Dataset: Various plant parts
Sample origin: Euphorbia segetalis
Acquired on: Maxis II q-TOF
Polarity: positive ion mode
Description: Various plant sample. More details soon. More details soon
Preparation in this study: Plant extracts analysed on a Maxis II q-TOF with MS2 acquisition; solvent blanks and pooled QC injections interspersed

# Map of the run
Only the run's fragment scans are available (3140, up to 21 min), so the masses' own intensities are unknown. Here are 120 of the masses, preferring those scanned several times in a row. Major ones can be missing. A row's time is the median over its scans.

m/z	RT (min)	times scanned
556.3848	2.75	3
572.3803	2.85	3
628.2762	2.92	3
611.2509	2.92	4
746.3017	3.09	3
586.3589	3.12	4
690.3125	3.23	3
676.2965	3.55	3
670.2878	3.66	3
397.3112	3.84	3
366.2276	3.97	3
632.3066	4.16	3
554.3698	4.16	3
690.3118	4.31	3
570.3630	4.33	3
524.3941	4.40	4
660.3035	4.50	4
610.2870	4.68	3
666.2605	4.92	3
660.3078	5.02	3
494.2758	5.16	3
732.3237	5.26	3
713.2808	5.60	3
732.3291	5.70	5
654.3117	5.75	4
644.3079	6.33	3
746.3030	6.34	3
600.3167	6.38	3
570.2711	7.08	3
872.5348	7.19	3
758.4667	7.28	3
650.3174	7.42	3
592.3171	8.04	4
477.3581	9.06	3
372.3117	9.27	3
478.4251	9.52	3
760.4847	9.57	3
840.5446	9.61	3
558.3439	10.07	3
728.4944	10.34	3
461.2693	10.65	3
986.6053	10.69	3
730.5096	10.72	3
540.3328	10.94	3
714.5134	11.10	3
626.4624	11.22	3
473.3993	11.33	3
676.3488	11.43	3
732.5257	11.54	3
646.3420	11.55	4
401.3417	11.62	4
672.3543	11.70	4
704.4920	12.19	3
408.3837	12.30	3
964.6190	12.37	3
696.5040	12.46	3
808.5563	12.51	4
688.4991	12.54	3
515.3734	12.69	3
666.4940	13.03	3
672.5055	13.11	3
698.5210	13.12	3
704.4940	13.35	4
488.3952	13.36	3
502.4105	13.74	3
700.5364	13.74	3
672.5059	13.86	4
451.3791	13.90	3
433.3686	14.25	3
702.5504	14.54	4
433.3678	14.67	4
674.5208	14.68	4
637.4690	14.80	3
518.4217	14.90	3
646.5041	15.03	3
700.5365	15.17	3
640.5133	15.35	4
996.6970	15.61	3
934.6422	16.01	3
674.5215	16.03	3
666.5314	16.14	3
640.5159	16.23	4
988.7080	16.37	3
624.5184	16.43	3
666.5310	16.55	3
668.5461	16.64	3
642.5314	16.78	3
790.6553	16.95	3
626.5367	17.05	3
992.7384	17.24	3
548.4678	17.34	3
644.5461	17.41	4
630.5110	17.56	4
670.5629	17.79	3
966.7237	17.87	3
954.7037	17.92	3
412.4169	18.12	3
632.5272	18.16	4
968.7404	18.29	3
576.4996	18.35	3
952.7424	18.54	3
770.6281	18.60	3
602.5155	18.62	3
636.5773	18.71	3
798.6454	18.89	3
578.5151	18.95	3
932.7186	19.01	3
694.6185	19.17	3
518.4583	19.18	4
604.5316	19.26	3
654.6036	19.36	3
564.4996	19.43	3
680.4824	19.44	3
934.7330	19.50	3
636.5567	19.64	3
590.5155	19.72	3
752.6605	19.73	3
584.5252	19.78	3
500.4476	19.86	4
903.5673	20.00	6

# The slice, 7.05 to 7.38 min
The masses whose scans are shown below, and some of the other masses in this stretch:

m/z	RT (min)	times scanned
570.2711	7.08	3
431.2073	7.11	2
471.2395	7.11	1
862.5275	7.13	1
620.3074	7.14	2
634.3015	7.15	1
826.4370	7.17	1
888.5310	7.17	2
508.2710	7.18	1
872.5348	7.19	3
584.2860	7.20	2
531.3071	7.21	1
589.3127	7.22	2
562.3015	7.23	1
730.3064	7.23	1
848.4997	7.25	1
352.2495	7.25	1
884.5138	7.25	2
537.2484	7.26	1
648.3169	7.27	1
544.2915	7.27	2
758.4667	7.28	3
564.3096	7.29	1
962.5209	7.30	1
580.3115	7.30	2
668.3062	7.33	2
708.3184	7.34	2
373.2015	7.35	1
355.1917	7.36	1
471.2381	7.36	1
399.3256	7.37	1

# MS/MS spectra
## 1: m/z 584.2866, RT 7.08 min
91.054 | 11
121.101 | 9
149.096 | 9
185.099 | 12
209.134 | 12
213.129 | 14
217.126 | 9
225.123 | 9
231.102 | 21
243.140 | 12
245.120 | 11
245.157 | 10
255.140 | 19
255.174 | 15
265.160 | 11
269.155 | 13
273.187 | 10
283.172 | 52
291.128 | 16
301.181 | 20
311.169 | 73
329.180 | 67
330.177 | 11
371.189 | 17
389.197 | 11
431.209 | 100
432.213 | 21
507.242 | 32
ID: Ion formula C32H42NO9+; adduct and structure open.

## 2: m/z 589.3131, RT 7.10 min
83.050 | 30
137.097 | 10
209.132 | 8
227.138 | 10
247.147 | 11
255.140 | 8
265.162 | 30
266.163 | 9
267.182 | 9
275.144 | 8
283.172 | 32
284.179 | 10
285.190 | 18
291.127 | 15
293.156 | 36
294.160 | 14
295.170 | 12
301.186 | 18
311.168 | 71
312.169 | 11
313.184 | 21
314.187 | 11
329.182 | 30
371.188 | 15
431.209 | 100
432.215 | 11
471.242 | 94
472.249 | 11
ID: Tentative composition C31H45N2O9+. Another ion of the same compound would help confirm this.

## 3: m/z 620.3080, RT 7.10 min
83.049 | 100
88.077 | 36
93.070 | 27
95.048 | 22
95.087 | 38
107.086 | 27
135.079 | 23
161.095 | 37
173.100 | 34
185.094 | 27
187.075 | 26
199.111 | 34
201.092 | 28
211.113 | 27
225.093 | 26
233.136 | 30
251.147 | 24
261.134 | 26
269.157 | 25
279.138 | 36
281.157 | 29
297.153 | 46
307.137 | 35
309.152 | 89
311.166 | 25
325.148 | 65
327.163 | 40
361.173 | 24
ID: Peaks explained: 325.148 C13H25O9+, 309.152 C13H25O8+, 83.049 C5H7O+. Tentative composition C32H46NO11+.

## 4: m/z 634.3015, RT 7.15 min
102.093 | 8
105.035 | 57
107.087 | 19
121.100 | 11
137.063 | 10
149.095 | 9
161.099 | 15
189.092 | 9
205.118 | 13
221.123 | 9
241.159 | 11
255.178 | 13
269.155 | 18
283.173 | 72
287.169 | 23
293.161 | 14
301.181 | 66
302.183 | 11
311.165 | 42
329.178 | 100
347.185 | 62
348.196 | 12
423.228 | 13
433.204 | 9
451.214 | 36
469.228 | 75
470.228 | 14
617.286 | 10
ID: Ion formula C36H44NO9+; adduct and structure open. A better scan would help confirm this.

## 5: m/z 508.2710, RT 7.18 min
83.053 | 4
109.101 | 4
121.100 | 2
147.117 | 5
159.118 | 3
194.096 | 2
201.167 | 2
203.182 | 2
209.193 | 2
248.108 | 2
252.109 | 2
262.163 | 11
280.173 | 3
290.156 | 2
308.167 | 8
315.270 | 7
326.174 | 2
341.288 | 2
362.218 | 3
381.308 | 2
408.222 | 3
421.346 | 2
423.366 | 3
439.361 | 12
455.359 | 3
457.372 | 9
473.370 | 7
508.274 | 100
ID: Small ions: 147.117 C11H15+, 109.101 C8H13+.

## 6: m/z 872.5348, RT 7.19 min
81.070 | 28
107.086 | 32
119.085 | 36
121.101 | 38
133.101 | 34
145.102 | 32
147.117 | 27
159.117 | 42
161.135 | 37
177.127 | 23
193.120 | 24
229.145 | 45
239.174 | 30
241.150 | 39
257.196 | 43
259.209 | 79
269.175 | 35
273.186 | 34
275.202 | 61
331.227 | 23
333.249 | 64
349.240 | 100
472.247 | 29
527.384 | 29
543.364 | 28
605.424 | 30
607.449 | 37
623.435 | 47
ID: Tentative composition C45H78NO15+. A better scan would help confirm this.

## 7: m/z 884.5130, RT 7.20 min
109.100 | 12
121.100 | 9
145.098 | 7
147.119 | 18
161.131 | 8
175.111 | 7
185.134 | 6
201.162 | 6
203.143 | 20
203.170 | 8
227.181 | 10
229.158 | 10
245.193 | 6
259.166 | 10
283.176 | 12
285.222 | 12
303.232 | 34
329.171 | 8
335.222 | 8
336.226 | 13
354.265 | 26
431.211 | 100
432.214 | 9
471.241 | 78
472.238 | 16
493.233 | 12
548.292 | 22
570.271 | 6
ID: Small ions: 161.131 C12H17+, 109.100 C8H13+.

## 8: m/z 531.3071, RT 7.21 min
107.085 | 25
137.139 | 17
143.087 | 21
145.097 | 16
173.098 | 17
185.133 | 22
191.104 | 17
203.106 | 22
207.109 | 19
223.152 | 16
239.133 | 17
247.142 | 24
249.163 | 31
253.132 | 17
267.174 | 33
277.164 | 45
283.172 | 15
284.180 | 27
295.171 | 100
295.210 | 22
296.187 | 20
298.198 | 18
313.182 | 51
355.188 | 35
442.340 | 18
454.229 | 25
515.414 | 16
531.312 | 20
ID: Small ions: 145.097 C6H13N2O2+, 107.085 C8H11+.

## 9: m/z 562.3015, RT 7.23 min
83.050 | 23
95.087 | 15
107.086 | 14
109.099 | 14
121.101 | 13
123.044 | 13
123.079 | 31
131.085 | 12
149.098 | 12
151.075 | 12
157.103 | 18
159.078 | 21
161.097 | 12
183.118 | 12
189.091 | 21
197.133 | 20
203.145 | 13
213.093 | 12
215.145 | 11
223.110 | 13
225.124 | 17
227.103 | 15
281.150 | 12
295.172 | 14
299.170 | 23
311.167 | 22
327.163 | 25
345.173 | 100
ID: Ion formula C30H44NO9+; adduct and structure open. Another ion of the same compound would help confirm this.

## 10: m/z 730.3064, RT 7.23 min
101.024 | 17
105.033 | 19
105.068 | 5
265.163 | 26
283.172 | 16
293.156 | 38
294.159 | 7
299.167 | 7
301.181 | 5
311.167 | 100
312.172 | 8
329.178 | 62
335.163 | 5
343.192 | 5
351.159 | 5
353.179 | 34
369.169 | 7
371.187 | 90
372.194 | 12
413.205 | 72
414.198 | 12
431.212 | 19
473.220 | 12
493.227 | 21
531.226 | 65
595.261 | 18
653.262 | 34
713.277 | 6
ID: Tentative composition C37H48NO14+.

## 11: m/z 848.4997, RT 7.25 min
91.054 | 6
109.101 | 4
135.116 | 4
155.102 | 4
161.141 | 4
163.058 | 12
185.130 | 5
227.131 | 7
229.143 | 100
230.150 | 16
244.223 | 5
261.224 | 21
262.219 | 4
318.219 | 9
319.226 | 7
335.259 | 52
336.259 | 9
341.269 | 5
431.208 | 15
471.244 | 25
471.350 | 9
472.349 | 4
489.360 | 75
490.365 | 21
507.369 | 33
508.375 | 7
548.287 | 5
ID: Peaks explained: 507.369 C30H51O6+, 471.244 C20H39O12+, 229.143 C12H21O4+. Ion formula C42H74NO16+; adduct and structure open.

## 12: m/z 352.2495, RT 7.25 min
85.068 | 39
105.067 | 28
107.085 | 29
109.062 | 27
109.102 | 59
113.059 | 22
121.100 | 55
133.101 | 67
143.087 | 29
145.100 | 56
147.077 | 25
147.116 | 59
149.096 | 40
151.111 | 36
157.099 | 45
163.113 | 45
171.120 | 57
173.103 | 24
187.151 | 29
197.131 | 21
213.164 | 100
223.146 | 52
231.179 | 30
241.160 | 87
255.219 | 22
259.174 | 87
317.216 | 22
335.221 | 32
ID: Precursor loses NH3 to 335.221. Peaks explained: 147.116 C11H15+, 109.102 C8H13+. Tentative composition C20H34NO4+.

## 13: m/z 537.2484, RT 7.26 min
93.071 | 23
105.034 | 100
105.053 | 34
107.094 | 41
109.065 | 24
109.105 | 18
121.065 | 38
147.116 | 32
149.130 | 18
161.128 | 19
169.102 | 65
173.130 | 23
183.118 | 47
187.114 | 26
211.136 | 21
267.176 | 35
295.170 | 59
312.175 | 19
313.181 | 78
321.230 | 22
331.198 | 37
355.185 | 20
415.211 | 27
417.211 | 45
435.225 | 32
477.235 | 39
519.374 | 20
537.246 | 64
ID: Tentative composition C31H37O8+. A better scan would help confirm this.

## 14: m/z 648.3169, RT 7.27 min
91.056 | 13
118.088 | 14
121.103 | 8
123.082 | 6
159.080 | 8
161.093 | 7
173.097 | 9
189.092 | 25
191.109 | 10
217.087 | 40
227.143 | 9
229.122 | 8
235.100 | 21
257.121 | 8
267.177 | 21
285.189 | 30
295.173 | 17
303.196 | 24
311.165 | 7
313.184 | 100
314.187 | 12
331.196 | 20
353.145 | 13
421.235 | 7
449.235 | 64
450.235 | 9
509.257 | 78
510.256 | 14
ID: Tentative composition C37H46NO9+.

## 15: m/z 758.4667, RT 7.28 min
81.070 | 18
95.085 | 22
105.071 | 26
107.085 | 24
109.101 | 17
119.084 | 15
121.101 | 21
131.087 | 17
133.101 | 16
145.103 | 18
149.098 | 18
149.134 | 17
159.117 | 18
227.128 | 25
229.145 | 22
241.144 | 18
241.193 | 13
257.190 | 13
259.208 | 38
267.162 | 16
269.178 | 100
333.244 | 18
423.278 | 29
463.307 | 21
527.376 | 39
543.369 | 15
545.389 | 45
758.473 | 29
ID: Tentative composition C39H68NO13+. A better scan would help confirm this.

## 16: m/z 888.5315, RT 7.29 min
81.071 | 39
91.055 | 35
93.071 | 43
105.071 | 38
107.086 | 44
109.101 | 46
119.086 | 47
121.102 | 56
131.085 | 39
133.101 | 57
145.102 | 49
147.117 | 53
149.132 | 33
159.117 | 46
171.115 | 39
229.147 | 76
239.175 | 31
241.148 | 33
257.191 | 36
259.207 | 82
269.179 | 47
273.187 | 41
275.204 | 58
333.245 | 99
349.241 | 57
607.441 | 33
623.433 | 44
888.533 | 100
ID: Small ions: 159.117 C12H15+, 131.085 C10H11+, 109.101 C8H13+, 107.086 C8H11+, 91.055 C7H7+. Often a marker: 91.055 (benzyl or tropylium); isomers are possible.

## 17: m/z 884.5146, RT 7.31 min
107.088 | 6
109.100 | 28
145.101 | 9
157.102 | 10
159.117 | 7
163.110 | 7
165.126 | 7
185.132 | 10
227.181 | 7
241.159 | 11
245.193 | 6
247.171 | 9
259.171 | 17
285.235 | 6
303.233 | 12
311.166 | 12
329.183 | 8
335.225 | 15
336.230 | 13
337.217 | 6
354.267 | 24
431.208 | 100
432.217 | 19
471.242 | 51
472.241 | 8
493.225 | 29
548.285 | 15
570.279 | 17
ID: Small ions: 159.117 C12H15+, 145.101 C11H13+.

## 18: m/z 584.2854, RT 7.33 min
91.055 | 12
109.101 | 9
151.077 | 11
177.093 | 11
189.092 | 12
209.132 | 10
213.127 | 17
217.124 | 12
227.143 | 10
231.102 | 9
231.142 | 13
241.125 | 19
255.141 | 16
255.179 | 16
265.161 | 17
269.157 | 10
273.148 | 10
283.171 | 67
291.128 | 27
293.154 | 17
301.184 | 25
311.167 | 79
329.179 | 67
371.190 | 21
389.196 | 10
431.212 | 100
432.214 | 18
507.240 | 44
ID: Small ions: 109.101 C8H13+.

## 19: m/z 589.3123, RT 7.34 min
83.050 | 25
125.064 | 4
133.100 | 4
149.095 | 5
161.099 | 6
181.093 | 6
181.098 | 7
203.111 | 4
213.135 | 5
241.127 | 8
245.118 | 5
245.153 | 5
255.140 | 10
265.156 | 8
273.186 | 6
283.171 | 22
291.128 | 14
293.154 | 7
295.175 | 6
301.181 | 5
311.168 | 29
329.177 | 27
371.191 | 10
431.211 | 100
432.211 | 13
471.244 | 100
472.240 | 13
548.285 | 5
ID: Tentative composition C31H45N2O9+. Another ion of the same compound would help confirm this.

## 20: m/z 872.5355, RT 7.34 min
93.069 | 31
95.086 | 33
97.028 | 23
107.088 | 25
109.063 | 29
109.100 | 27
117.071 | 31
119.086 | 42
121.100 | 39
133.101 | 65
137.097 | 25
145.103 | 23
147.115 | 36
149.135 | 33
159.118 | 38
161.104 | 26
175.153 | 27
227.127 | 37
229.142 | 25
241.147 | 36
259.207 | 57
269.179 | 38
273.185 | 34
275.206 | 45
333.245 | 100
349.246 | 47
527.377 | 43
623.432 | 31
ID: Tentative composition C45H78NO15+. A better scan would help confirm this.

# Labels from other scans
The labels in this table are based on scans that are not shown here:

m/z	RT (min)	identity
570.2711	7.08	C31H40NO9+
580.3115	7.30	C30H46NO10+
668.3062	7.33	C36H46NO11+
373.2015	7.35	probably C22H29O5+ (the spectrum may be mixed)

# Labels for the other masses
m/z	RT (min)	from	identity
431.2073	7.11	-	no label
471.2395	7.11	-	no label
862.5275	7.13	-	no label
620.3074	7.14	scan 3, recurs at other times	tentatively C32H46NO11+ (perhaps background, or a peak's tail)
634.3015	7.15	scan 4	probably C36H44NO9+
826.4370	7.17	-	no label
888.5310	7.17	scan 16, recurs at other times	no label (perhaps background, or a peak's tail)
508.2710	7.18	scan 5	no label
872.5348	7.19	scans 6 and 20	tentatively C45H78NO15+
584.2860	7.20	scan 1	C32H42NO9+
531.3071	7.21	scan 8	no label
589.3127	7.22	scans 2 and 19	tentatively C31H45N2O9+
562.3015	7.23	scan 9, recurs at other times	probably C30H44NO9+ (perhaps background, or a peak's tail)
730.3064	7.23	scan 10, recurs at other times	tentatively C37H48NO14+ (perhaps background, or a peak's tail)
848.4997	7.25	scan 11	C42H74NO16+
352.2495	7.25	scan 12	tentatively C20H34NO4+
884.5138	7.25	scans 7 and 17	no label
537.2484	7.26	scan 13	tentatively C31H37O8+
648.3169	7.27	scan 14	tentatively C37H46NO9+
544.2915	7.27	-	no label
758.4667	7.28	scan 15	tentatively C39H68NO13+
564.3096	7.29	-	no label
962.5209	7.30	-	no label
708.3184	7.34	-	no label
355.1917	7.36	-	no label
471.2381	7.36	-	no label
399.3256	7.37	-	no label